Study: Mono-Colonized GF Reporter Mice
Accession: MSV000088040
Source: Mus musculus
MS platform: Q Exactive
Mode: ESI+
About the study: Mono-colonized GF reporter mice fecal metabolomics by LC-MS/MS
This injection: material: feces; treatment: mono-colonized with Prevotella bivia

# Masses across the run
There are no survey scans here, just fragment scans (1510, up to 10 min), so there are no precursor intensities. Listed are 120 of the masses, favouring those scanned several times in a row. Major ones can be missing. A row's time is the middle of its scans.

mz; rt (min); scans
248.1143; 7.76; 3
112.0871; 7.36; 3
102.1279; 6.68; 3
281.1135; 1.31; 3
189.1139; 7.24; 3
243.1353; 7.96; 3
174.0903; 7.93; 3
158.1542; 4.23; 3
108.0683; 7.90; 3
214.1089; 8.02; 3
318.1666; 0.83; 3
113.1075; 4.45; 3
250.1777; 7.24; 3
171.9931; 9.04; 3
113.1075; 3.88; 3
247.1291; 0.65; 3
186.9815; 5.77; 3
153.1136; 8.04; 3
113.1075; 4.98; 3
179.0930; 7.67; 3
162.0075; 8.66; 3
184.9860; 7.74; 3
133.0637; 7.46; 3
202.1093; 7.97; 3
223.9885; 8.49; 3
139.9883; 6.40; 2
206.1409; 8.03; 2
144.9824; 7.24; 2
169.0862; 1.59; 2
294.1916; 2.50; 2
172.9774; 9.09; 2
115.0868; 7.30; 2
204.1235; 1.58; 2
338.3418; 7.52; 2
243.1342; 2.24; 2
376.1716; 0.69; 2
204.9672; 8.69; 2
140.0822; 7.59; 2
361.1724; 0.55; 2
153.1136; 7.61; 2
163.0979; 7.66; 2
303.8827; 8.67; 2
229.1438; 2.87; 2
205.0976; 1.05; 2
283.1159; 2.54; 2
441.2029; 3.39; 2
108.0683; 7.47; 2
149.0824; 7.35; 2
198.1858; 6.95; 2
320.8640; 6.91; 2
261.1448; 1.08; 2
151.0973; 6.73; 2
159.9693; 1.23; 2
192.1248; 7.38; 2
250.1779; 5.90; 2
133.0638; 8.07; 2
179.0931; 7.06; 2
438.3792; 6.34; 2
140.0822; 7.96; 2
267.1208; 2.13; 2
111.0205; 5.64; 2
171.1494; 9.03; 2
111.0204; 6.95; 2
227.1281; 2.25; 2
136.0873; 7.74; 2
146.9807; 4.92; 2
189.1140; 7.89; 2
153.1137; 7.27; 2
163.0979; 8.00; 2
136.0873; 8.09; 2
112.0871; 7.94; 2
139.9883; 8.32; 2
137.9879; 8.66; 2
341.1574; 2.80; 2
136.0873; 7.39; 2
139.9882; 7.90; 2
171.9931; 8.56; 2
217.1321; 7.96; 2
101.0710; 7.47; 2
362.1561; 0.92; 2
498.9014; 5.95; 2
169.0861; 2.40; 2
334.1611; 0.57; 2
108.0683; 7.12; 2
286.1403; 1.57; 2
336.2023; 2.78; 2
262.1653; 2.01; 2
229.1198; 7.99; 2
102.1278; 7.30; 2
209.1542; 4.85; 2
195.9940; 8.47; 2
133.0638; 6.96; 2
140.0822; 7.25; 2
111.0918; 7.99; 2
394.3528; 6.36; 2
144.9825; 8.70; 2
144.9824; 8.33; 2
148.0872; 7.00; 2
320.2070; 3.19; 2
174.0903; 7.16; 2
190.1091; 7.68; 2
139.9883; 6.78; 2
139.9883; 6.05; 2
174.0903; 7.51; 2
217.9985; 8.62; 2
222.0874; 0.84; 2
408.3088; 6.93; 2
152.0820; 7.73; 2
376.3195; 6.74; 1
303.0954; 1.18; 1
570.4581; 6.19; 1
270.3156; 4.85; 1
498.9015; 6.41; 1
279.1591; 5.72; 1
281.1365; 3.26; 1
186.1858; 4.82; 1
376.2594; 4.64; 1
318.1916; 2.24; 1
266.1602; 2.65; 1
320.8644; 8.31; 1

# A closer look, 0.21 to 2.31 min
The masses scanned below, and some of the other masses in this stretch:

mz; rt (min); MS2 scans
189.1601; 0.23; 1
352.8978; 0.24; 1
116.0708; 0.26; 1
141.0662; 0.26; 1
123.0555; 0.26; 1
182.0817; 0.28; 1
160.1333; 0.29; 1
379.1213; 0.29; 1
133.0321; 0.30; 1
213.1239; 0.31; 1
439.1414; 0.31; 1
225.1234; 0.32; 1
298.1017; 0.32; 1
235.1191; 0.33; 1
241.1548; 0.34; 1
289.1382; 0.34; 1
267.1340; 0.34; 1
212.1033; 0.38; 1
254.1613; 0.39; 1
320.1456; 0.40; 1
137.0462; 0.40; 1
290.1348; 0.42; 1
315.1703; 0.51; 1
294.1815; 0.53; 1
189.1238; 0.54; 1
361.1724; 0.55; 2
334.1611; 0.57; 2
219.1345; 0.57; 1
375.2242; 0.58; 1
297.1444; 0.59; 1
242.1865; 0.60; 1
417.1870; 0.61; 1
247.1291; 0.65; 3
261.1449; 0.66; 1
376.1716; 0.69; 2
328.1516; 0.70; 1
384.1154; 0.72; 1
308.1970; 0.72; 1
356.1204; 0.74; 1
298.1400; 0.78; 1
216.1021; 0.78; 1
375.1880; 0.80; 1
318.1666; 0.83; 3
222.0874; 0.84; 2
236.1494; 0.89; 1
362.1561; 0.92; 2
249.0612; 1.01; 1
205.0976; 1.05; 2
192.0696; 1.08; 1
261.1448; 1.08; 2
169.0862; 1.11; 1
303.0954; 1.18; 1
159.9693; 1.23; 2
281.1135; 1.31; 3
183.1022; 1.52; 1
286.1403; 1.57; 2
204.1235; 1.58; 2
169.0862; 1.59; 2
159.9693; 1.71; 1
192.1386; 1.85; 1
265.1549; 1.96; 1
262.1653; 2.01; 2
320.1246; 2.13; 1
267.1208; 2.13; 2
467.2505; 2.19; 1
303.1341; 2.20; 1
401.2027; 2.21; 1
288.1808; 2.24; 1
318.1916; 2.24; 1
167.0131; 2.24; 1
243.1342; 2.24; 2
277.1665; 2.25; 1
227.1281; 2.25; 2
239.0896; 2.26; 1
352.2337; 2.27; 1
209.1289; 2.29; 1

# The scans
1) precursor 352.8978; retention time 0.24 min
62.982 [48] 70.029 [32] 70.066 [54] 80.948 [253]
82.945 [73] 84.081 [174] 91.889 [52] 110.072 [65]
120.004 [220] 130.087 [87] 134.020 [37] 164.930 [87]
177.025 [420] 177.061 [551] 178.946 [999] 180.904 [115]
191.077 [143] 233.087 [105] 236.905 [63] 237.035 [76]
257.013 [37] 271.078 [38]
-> Small ions: 130.087 C6H12NO2+, 110.072 C5H8N3+, 84.081 C5H10N+, 70.066 C4H8N+. No formula scored well. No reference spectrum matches.

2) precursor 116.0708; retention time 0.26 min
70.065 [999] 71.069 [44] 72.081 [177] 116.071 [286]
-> [M+H]+ of C5H9NO2; a weak lead is Proline, O=C(O)C1CCCN1 or something close to it. Estimated probability 0.52.
Possible structures for C5H9NO2 [M+H]+ (probability): Proline, O=C(O)C1CCCN1, p=44% | something else, p=56%
Fragment ions: 116.071 = precursor | 72.081 = C4H10N+ (CO2 lost) | 70.065 = C4H8N+ (CH2O2 lost)

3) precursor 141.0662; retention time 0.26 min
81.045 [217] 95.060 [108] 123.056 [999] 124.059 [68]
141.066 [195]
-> [M+H]+ of C6H8N2O2; best candidate, uncertain: imidazole propionate, O=C(O)CCc1c[nH]cn1. Estimated probability 0.53. Class: Azoles.
Possible structures for C6H8N2O2 [M+H]+ (probability): imidazole propionate, O=C(O)CCc1c[nH]cn1, p=53% | 2-(1,2-dihydropyrazin-2-yl)acetic acid, O=C(O)CC1C=NC=CN1, p=5% | something else, p=42%
Fragment ions: 141.066 = precursor | 123.056 = C6H7N2O+ (H2O lost) | 95.060 = C5H7N2+ (CH2O2 lost) | 81.045 = C4H5N2+ (C2H4O2 lost)

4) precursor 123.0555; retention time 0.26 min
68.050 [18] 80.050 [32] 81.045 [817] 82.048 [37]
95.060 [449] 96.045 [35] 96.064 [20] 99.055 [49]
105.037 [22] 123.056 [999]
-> Elutes with scan 3, and the two masses fit one molecule, C6H8N2O2, as [M+H]+ there and [M+H-H2O]+ here. [M+H-H2O]+ of C6H8N2O2, probably imidazole propionate, O=C(O)CCc1c[nH]cn1. Estimated probability 0.81.
Possible structures for C6H8N2O2 [M+H-H2O]+ (probability): imidazole propionate, O=C(O)CCc1c[nH]cn1, p=81% | something else, p=19%
Fragment ions: 123.056 = precursor | 96.045 = C5H6NO+ (HCN lost) | 95.060 = C5H7N2+ (CO lost) | 81.045 = C4H5N2+ (C2H2O lost)

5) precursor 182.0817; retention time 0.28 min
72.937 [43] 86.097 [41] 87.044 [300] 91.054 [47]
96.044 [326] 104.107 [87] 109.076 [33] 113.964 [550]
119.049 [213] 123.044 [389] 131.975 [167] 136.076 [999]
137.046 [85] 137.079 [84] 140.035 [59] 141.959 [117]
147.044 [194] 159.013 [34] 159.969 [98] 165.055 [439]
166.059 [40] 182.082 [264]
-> [M+H]+ of C9H11NO3; best candidate, uncertain: Tyrosine, NC(Cc1ccc(O)cc1)C(=O)O. Estimated probability 0.68.
Possible structures for C9H11NO3 [M+H]+ (probability): Tyrosine, NC(Cc1ccc(O)cc1)C(=O)O, p=68% | something else, p=32%
Fragment ions: 182.082 = precursor | 165.055 = C9H9O3+ (NH3 lost) | 147.044 = C9H7O2+ (H2O + NH3 lost) | 140.035 = C6H6NO3+ (C3H6 lost) | 136.076 = C8H10NO+ (CH2O2 lost) | 123.044 = C7H7O2+ (C2H5NO lost) | 119.049 = C8H7O+ (CH5NO2 lost) | 96.044 = C5H6NO+ (C4H6O2 lost) | 91.054 = C7H7+ (C2H5NO3 lost) | 87.044 = C4H7O2+ (C5H5NO lost)

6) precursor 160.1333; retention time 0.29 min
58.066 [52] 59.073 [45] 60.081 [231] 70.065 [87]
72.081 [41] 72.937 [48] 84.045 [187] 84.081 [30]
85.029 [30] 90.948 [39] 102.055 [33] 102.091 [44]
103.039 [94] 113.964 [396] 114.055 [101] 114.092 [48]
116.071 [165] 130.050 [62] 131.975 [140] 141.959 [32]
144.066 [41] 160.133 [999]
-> Ion formula C8H18NO2+; adduct and structure open. Estimated probability 0.93.
Fragment ions: 160.133 = precursor | 116.071 = C5H10NO2+ (C3H8 lost) | 114.092 = C6H12NO+ (C2H6O lost) | 102.091 = C5H12NO+ (C3H6O lost) | 102.055 = C4H8NO2+ (C4H10 lost) | 85.029 = C4H5O2+ | 84.081 = C5H10N+ (C3H8O2 lost) | 84.045 = C4H6NO+ | 72.081 = C4H10N+ (C4H8O2 lost) | 70.065 = C4H8N+ (C4H10O2 lost) | 60.081 = C3H10N+ | 58.066 = C3H8N+

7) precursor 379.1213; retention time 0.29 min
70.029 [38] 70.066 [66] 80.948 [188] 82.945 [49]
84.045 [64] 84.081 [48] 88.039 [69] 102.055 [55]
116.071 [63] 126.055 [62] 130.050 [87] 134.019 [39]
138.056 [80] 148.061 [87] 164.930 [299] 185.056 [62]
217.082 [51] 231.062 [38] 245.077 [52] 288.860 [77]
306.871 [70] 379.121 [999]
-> Small ions: 148.061 C5H10NO4+, 138.056 C7H8NO2+, 130.050 C5H8NO3+, 126.055 C6H8NO2+, 116.071 C5H10NO2+, 102.055 C4H8NO2+, 88.039 C3H6NO2+, 84.081 C5H10N+, 84.045 C4H6NO+, 70.066 C4H8N+, 70.029 C3H4NO+. No formula scored well. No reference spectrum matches.

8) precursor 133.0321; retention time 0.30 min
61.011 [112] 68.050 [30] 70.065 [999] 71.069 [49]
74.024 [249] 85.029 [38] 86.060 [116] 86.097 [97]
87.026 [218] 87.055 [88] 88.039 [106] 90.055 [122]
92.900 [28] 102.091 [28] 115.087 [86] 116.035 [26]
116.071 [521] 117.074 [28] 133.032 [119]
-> Precursor loses CH2O2 to 87.026. Small ions: 87.055 C3H7N2O+. No formula scored well. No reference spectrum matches.

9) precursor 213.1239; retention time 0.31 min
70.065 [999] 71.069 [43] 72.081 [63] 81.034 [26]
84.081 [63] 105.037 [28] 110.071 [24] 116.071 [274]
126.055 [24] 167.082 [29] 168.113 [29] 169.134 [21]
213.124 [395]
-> Likely Pro-Pro, O=C(O)C1CCCN1C(=O)C1CCCN1 or a close isomer (C10H16N2O3, [M+H]+). Estimated probability 0.72. Class: Carboxylic acids and derivatives.
Fragment ions: 213.124 = precursor | 116.071 = C5H10NO2+ (C5H7NO lost) | 84.081 = C5H10N+ | 72.081 = C4H10N+ | 70.065 = C4H8N+

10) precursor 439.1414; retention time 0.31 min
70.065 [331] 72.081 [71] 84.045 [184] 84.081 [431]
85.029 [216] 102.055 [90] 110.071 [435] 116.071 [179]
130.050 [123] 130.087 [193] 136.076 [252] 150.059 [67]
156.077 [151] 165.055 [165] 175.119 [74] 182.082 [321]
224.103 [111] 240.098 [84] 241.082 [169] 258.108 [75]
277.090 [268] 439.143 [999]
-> Precursor loses C6H10O5 to 277.090. Small ions: 156.077 C6H10N3O2+, 136.076 C8H10NO+, 130.087 C6H12NO2+, 130.050 C5H8NO3+, 116.071 C5H10NO2+, 110.071 C5H8N3+, 102.055 C4H8NO2+, 85.029 C4H5O2+, 84.081 C5H10N+, 84.045 C4H6NO+, 72.081 C4H10N+, 70.065 C4H8N+. No formula scored well. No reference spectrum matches.

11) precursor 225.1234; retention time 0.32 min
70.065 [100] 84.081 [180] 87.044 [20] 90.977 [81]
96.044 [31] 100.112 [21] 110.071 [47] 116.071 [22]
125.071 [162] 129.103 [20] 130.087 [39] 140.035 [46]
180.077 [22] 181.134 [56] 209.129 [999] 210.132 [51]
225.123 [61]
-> Ion C11H17N2O3+, likely [M+H]+ of C11H16N2O3; structure open.

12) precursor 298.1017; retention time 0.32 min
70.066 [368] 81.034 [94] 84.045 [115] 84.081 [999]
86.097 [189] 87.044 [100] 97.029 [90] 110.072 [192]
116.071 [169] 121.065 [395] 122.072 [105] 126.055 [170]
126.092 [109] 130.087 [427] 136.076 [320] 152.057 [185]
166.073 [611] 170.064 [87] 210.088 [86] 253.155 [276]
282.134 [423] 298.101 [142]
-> Tentative composition C10H17N3NaO6+. Another ion of the same compound would help confirm this. Estimated probability 0.58.
Fragment ions: 298.101 = precursor | 210.088 = C9H12N3O3+ | 136.076 = C8H10NO+ | 130.087 = C6H12NO2+ | 126.092 = C7H12NO+ | 126.055 = C6H8NO2+ | 122.072 = C6H8N3+ | 121.065 = C8H9O+ | 116.071 = C5H10NO2+ | 110.072 = C5H8N3+ | 97.029 = C5H5O2+ | 87.044 = C4H7O2+ | 86.097 = C5H12N+ | 84.081 = C5H10N+ | 84.045 = C4H6NO+ | 81.034 = C5H5O+ | 70.066 = C4H8N+

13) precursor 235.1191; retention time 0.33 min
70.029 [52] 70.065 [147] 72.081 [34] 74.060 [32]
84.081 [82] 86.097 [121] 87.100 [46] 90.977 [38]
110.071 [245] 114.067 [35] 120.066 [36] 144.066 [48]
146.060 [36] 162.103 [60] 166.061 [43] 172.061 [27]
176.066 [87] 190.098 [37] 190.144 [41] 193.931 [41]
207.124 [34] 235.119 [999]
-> Ion C11H15N4O2+, likely [M+H]+ of C11H14N4O2; structure open. Estimated probability 0.74.
Possible structures (probability): Cyclo(his-pro), O=C1C(Cc2cnc[nH]2)N=C(O)C2CCCN12 as [M+H]+, p=48% | Pro-His, O=C(O)C(Cc1cnc[nH]1)NC(=O)C1CCCN1 as [M+H-H2O]+, p=20% | something else, p=32%
Fragment ions: 235.119 = precursor | 207.124 = C10H15N4O+ (CO lost) | 190.098 = C10H12N3O+ (CH3NO lost) | 166.061 = C7H8N3O2+ (C4H7N lost) | 162.103 = C9H12N3+ (C2H3NO2 lost) | 146.060 = C9H8NO+ (C2H7N3O lost) | 114.067 = C4H8N3O+ | 110.071 = C5H8N3+ | 86.097 = C5H12N+ | 84.081 = C5H10N+ | 74.060 = C3H8NO+ | 72.081 = C4H10N+ | 70.065 = C4H8N+ | 70.029 = C3H4NO+

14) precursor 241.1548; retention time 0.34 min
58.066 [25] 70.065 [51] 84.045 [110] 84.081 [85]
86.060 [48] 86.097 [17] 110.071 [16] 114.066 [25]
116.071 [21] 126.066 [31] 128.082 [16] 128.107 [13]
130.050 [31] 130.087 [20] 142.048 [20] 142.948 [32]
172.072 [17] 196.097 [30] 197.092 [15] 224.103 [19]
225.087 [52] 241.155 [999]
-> Ion C12H21N2O3+, likely [M+H]+ of C12H20N2O3; structure open. A better scan would help confirm this. Estimated probability 0.73.
Fragment ions: 241.155 = precursor | 197.092 = C9H13N2O3+ (C3H8 lost) | 196.097 = C10H14NO3+ (C2H7N lost) | 130.087 = C6H12NO2+ | 130.050 = C5H8NO3+ | 128.107 = C7H14NO+ | 116.071 = C5H10NO2+ | 86.097 = C5H12N+ | 86.060 = C4H8NO+ | 84.081 = C5H10N+ | 84.045 = C4H6NO+ | 70.065 = C4H8N+ | 58.066 = C3H8N+

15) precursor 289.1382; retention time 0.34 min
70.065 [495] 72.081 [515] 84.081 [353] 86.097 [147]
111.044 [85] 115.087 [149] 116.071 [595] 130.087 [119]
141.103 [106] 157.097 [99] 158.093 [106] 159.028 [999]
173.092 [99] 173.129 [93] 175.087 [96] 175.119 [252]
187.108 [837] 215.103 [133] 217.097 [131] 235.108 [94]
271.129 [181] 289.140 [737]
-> Small ions: 173.129 C8H17N2O2+, 173.092 C7H13N2O3+, 158.093 C6H12N3O2+, 157.097 C7H13N2O2+, 141.103 C7H13N2O+, 130.087 C6H12NO2+, 116.071 C5H10NO2+, 115.087 C5H11N2O+, 111.044 C6H7O2+, 86.097 C5H12N+, 84.081 C5H10N+, 72.081 C4H10N+, 70.065 C4H8N+. No formula scored well. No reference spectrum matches.

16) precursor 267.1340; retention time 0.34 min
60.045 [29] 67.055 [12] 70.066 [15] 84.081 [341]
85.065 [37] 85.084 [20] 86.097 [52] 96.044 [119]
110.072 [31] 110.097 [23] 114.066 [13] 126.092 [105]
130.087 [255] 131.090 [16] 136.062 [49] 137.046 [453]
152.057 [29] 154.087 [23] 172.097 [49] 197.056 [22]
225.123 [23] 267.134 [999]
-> Ion formula C13H19N2O4+; adduct and structure open. Estimated probability 0.92. Class: Carboxylic acids and derivatives. A better scan would help confirm this.
Possible structures for C13H18N2O4 [M+H]+ (probability): CC(=O)NC(CCCCn1ccc(=O)cc1)C(=O)O (in silico), p=10% | CC(=O)NC(CCCC[n+]1cccc(O)c1)C(=O)[O-] (in silico), p=3% | something else, p=87%
Fragment ions: 267.134 = precursor | 225.123 = C11H17N2O3+ (C2H2O lost) | 197.056 = C8H9N2O4+ (C5H10 lost) | 172.097 = C8H14NO3+ (C5H5NO lost) | 154.087 = C8H12NO2+ | 130.087 = C6H12NO2+ | 126.092 = C7H12NO+ | 110.097 = C7H12N+ | 96.044 = C5H6NO+ | 86.097 = C5H12N+ | 85.065 = C5H9O+ | 84.081 = C5H10N+ | 60.045 = C2H6NO+

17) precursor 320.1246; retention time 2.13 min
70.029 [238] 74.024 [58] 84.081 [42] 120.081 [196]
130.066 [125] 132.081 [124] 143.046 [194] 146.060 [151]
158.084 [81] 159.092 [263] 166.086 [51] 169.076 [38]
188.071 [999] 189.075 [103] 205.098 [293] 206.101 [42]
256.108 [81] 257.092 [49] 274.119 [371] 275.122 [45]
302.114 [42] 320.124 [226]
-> [M+H]+ of C15H17N3O5; a weak lead is NC(CC(=O)NC(Cc1c[nH]c2ccccc12)C(=O)O)C(=O)O or something close to it. Estimated probability 0.52.
Possible structures for C15H17N3O5 [M+H]+ (probability): NC(CC(=O)NC(Cc1c[nH]c2ccccc12)C(=O)O)C(=O)O, p=40% | aspartyltryptophan, NC(CC(=O)O)C(=O)NC(Cc1c[nH]c2ccccc12)C(=O)O, p=21% | something else, p=39%
Fragment ions: 320.124 = precursor | 302.114 = C15H16N3O4+ (H2O lost) | 274.119 = C14H16N3O3+ (CH2O2 lost) | 257.092 = C14H13N2O3+ (CH5NO2 lost) | 256.108 = C14H14N3O2+ (CH2O2 + H2O lost) | 205.098 = C11H13N2O2+ | 188.071 = C11H10NO2+ | 166.086 = C9H12NO2+ | 159.092 = C10H11N2+ | 146.060 = C9H8NO+ | 143.046 = C5H7N2O3+ | 132.081 = C9H10N+ | 130.066 = C9H8N+ | 120.081 = C8H10N+ | 84.081 = C5H10N+ | 74.024 = C2H4NO2+ | 70.029 = C3H4NO+

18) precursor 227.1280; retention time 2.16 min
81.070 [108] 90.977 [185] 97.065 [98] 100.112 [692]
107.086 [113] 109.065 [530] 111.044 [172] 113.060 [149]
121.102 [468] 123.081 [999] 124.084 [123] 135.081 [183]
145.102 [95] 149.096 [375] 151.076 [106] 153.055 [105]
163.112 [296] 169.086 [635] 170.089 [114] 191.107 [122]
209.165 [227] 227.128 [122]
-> Ion C12H19O4+, likely [M+H]+ of C12H18O4; structure open. Estimated probability 0.82.
Fragment ions: 227.128 = precursor | 191.107 = C12H15O2+ (2 H2O lost) | 169.086 = C9H13O3+ (C3H6O lost) | 163.112 = C11H15O+ (CH2O2 + H2O lost) | 153.055 = C8H9O3+ (C4H10O lost) | 151.076 = C9H11O2+ (C3H8O2 lost) | 149.096 = C10H13O+ (C2H6O3 lost) | 145.102 = C11H13+ | 135.081 = C9H11O+ (C3H8O3 lost) | 123.081 = C8H11O+ | 121.102 = C9H13+ | 113.060 = C6H9O2+ | 111.044 = C6H7O2+ | 109.065 = C7H9O+ | 107.086 = C8H11+ | 97.065 = C6H9O+ | 81.070 = C6H9+

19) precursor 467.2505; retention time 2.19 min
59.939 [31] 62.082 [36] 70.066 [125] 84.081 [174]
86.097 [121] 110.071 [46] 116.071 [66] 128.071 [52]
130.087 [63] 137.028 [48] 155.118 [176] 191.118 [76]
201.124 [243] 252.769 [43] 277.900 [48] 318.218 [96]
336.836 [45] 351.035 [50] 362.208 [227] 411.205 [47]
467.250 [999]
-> Tentative composition C22H35N4O7+. A better scan would help confirm this. Estimated probability 0.72.
Fragment ions: 467.250 = precursor | 362.208 = C19H28N3O4+ | 318.218 = C18H28N3O2+ | 201.124 = C9H17N2O3+ | 191.118 = C11H15N2O+ | 155.118 = C8H15N2O+ | 130.087 = C6H12NO2+ | 128.071 = C6H10NO2+ | 116.071 = C5H10NO2+ | 110.071 = C5H8N3+ | 86.097 = C5H12N+ | 84.081 = C5H10N+ | 70.066 = C4H8N+

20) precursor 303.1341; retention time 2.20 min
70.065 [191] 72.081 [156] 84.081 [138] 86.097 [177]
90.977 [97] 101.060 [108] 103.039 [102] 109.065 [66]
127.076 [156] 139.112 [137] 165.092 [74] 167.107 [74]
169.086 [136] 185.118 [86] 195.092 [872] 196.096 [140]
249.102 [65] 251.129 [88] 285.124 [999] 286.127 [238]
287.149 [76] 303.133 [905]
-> [M+H]+ of C16H18N2O4; best candidate, uncertain: Aspergillspin B, OCC(O)C(O)CC(O)c1nccc2c1[nH]c1ccccc12. Estimated probability 0.51.
Possible structures for C16H18N2O4 [M+H]+ (probability): Aspergillspin B, OCC(O)C(O)CC(O)c1nccc2c1[nH]c1ccccc12, p=51% | something else, p=49%
Fragment ions: 303.133 = precursor | 285.124 = C16H17N2O3+ (H2O lost) | 249.102 = C16H13N2O+ (3 H2O lost) | 195.092 = C13H11N2+ | 169.086 = C9H13O3+ | 167.107 = C10H15O2+ | 165.092 = C10H13O2+ | 139.112 = C9H15O+ | 127.076 = C7H11O2+ | 109.065 = C7H9O+ | 103.039 = C4H7O3+ | 101.060 = C5H9O2+ | 86.097 = C5H12N+ | 84.081 = C5H10N+ | 72.081 = C4H10N+ | 70.065 = C4H8N+

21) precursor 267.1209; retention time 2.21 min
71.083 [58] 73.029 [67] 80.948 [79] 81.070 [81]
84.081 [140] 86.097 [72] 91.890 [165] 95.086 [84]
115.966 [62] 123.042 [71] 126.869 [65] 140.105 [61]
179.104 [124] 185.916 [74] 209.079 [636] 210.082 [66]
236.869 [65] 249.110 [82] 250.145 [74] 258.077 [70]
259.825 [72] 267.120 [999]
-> Precursor loses H2O to 249.110. Small ions: 95.086 C7H11+, 86.097 C5H12N+, 84.081 C5H10N+, 81.070 C6H9+, 73.029 C3H5O2+. No formula scored well. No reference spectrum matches.

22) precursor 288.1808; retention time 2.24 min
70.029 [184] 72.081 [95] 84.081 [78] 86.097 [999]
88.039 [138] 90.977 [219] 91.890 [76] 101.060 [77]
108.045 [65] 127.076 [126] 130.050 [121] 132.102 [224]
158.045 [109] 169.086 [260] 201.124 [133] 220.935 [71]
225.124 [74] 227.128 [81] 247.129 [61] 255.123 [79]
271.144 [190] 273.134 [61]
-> [M+H]+ of C14H25NO5; a weak lead is Asp-C10:0, CCCCCCCCCC(=O)NC(CC(=O)O)C(=O)O or something close to it. Estimated probability 0.52. Class: Carboxylic acids and derivatives.
Fragment ions: 227.128 = C12H19O4+ (C2H7NO lost) | 169.086 = C9H13O3+ | 158.045 = C6H8NO4+ | 132.102 = C6H14NO2+ | 130.050 = C5H8NO3+ | 127.076 = C7H11O2+ | 108.045 = C6H6NO+ | 101.060 = C5H9O2+ | 88.039 = C3H6NO2+ | 86.097 = C5H12N+ | 84.081 = C5H10N+ | 72.081 = C4H10N+ | 70.029 = C3H4NO+

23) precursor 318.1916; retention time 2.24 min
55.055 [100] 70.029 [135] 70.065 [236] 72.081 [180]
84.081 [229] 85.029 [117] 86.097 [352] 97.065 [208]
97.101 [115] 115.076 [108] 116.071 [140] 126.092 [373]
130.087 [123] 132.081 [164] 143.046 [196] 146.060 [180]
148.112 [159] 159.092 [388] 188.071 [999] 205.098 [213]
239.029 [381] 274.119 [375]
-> Tentative composition C15H28NO6+. A better scan would help confirm this. Estimated probability 0.77.
Fragment ions: 148.112 = C10H14N+ | 146.060 = C9H8NO+ | 132.081 = C9H10N+ | 130.087 = C6H12NO2+ | 126.092 = C7H12NO+ | 116.071 = C5H10NO2+ | 115.076 = C6H11O2+ | 97.101 = C7H13+ | 97.065 = C6H9O+ | 86.097 = C5H12N+ | 85.029 = C4H5O2+ | 84.081 = C5H10N+ | 72.081 = C4H10N+ | 70.065 = C4H8N+ | 70.029 = C3H4NO+ | 55.055 = C4H7+

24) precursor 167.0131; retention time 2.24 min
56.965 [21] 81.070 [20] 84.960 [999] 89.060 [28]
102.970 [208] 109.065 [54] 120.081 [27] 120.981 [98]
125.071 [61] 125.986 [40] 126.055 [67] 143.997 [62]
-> Reads as calcium adduct ion (CaC5H7N2O2+). Estimated probability 0.65.

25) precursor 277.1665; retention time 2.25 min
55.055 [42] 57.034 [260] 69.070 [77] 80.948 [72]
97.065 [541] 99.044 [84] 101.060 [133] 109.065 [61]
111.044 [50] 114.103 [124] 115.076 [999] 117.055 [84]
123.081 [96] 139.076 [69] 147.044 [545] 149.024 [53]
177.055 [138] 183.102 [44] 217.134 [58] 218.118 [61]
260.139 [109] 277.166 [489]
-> [M+H]+ of C14H20N4O2; a weak lead is Coumaroyl agmatine, NC(N)=NCCCCNC(=O)C=Cc1ccc(O)cc1 or something close to it. A better scan would help confirm this. Estimated probability 0.69.
Possible structures for C14H20N4O2 [M+H]+ (probability): Coumaroyl agmatine, NC(N)=NCCCCNC(=O)C=Cc1ccc(O)cc1, p=27% | something else, p=73%
Fragment ions: 277.166 = precursor | 260.139 = C14H18N3O2+ (NH3 lost) | 218.118 = C13H16NO2+ (CH5N3 lost) | 217.134 = C13H17N2O+ (CH4N2O lost) | 147.044 = C9H7O2+ | 139.076 = C8H11O2+ | 123.081 = C8H11O+ | 115.076 = C6H11O2+ | 114.103 = C5H12N3+ | 111.044 = C6H7O2+ | 109.065 = C7H9O+ | 101.060 = C5H9O2+ | 99.044 = C5H7O2+ | 97.065 = C6H9O+ | 69.070 = C5H9+ | 57.034 = C3H5O+ | 55.055 = C4H7+

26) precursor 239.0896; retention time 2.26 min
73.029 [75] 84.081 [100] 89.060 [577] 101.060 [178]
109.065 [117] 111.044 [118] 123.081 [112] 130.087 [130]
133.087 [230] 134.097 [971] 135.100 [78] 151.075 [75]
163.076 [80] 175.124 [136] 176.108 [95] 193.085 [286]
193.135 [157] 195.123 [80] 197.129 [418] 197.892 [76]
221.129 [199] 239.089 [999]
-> Precursor loses CH2O2 to 193.085. Small ions: 134.097 C9H12N+, 133.087 C6H13O3+, 130.087 C6H12NO2+, 123.081 C8H11O+, 111.044 C6H7O2+, 109.065 C7H9O+, 101.060 C5H9O2+, 89.060 C4H9O2+, 84.081 C5H10N+, 73.029 C3H5O2+. No formula scored well. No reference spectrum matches.

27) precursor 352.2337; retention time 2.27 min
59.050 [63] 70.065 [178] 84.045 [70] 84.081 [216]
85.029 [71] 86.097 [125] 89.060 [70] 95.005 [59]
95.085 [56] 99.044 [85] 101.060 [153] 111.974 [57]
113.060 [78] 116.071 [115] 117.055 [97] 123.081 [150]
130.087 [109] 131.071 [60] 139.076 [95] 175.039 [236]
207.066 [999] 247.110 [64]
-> Ion formula C16H34NO7+; adduct and structure open. A better scan would help confirm this.

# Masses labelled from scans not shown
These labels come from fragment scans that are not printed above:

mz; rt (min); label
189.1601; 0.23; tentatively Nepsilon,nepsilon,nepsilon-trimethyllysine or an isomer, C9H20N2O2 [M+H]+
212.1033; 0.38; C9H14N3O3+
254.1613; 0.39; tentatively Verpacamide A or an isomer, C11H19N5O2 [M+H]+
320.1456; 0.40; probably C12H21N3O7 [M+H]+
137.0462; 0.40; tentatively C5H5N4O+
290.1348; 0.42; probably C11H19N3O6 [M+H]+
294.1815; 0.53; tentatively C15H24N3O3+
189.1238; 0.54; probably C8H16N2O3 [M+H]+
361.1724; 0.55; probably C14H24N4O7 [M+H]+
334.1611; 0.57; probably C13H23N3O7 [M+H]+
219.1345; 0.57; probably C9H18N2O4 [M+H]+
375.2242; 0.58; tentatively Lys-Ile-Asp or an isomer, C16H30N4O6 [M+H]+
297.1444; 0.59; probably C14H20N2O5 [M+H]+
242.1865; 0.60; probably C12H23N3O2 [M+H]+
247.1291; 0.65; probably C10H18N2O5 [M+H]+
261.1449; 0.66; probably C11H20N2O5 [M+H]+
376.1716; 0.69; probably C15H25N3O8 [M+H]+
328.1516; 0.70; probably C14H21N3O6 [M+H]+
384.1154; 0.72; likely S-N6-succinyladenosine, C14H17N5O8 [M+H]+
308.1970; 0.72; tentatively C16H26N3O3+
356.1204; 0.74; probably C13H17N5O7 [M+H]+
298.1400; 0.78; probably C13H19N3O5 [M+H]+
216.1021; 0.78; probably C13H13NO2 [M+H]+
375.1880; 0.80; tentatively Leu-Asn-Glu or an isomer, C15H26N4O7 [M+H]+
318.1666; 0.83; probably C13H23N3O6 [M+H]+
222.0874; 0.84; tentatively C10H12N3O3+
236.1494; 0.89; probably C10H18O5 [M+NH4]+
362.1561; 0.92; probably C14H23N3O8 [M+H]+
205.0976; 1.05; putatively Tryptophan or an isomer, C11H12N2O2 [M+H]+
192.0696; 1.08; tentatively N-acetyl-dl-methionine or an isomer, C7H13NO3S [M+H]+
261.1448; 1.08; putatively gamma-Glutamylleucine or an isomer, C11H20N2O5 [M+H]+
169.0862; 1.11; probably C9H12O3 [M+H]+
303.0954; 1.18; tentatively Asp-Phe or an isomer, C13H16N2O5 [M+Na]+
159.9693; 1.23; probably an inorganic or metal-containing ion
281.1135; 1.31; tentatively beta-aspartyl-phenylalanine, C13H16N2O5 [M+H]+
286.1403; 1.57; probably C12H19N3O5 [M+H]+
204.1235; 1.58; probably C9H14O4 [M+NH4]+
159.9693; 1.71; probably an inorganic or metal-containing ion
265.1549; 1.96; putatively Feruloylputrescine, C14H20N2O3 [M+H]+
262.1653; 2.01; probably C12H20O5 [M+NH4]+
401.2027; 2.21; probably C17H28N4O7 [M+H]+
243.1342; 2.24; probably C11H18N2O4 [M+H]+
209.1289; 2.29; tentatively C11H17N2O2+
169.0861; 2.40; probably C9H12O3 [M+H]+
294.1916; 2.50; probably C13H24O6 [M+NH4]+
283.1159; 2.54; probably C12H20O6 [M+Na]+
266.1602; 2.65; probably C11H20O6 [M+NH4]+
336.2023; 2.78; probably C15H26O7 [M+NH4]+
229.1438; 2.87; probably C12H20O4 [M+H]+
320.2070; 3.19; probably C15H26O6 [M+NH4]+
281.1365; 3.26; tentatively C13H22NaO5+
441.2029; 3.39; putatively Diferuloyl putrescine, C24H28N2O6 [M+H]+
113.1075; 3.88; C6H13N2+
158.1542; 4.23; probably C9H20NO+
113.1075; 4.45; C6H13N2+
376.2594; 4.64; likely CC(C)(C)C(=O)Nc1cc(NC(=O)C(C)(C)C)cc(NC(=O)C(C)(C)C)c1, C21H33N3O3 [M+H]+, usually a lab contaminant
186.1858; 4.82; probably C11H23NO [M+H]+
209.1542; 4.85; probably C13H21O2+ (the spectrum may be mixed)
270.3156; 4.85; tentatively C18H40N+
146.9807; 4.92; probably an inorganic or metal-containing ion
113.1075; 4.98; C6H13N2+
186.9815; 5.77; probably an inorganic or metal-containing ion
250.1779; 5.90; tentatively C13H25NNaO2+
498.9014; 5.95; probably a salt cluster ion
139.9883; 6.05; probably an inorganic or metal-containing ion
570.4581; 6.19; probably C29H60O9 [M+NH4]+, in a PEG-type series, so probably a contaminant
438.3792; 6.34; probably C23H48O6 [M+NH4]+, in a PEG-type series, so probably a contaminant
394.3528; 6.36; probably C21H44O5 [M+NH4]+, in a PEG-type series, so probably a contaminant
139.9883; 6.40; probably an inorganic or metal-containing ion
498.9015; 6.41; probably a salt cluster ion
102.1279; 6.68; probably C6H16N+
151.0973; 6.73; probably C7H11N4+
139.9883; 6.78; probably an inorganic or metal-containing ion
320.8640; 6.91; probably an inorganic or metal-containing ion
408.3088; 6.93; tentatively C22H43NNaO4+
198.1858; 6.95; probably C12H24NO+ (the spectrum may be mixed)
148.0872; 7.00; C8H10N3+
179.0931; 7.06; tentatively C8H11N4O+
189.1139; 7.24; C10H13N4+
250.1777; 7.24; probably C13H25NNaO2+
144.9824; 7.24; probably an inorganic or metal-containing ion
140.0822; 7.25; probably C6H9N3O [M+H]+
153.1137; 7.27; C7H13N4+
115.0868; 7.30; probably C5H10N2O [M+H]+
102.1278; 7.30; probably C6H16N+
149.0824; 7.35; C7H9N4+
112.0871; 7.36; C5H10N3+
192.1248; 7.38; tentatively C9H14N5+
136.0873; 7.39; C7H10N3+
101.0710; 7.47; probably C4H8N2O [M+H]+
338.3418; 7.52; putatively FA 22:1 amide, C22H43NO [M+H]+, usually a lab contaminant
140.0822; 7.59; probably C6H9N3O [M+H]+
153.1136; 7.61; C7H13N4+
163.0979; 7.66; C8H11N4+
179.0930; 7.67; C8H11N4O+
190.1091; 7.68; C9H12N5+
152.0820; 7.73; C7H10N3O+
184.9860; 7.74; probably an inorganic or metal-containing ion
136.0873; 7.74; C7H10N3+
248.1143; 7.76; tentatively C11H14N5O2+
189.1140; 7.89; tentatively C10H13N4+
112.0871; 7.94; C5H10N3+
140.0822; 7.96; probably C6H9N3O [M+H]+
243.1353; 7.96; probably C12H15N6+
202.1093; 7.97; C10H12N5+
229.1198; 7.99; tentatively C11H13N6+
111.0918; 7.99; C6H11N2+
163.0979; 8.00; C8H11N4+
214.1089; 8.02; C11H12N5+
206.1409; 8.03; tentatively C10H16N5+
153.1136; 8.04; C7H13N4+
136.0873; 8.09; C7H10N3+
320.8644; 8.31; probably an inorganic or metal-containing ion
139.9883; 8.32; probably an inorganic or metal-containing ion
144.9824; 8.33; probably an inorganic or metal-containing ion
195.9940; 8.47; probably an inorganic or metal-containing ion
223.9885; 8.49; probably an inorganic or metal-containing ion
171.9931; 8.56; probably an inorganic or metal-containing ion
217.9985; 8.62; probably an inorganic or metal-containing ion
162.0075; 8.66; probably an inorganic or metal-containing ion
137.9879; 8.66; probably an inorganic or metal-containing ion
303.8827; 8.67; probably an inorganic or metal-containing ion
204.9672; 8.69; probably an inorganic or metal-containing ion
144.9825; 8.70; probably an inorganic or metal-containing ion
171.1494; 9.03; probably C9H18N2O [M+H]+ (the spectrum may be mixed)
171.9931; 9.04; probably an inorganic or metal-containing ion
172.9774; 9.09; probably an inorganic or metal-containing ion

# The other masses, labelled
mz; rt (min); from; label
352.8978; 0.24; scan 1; unknown
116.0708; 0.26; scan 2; tentatively Proline or an isomer, C5H9NO2 [M+H]+
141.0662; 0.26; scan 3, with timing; probably [M+H]+ of the molecule that gives 123.0555 (likely imidazole propionate)
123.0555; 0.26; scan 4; likely imidazole propionate, C6H8N2O2 [M+H-H2O]+
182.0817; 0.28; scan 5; tentatively Tyrosine, C9H11NO3 [M+H]+
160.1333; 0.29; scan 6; C8H18NO2+
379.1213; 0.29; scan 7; unknown
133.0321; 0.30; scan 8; unknown
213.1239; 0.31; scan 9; likely Pro-Pro or an isomer, C10H16N2O3 [M+H]+
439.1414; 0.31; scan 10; unknown
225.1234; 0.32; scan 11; probably C11H16N2O3 [M+H]+
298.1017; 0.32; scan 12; tentatively C10H17N3NaO6+
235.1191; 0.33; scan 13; probably C11H14N4O2 [M+H]+
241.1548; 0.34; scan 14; probably C12H20N2O3 [M+H]+
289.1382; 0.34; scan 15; unknown
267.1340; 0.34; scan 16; probably C13H19N2O4+
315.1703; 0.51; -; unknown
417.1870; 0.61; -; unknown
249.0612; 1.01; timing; probably [M+2Na-H]+ of the molecule that gives 205.0976 (putatively Tryptophan or an isomer)
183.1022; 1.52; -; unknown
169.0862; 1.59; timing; probably [M+H-H2O]+ of the molecule that gives 204.1235 (C9H14O4)
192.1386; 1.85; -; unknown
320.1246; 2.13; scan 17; tentatively NC(CC(=O)NC(Cc1c[nH]c2ccccc12)C(=O)O)C(=O)O or an isomer, C15H17N3O5 [M+H]+
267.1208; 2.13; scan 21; unknown
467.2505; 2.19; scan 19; tentatively C22H35N4O7+
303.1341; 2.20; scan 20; tentatively Aspergillspin B, C16H18N2O4 [M+H]+
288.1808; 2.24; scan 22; tentatively Asp-C10:0 or an isomer, C14H25NO5 [M+H]+
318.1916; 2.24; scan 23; tentatively C15H28NO6+
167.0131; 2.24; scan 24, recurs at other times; probably a calcium adduct ion (perhaps background, or a peak's tail)
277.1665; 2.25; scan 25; tentatively Coumaroyl agmatine or an isomer, C14H20N4O2 [M+H]+
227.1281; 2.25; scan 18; probably C12H18O4 [M+H]+
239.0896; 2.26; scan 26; unknown
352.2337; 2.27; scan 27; probably C16H34NO7+
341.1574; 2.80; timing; probably [M+Na]+ of the molecule that gives 336.2023 (C15H26O7)
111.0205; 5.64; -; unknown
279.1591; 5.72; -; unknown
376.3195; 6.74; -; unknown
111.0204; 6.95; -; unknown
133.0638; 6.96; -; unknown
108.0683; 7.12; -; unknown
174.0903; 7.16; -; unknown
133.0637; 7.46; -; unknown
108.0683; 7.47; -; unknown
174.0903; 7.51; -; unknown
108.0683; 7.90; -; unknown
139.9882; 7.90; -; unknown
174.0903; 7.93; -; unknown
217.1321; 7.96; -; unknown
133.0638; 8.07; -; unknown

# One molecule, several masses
- At 0.26 min, 2 masses probably come from one molecule, likely imidazole propionate (C6H8N2O2): 123.0555 [M+H-H2O]+ and 141.0662 [M+H]+.
- At 1.05 min, 2 masses probably come from one molecule, putatively Tryptophan or an isomer (C11H12N2O2): 205.0976 [M+H]+ and 249.0612 [M+2Na-H]+.
- At 1.58 min, 2 masses probably come from one molecule, C9H14O4: 204.1235 [M+NH4]+ and 169.0862 [M+H-H2O]+.
- At 2.78 min, 2 masses probably come from one molecule, C15H26O7: 336.2023 [M+NH4]+ and 341.1574 [M+Na]+.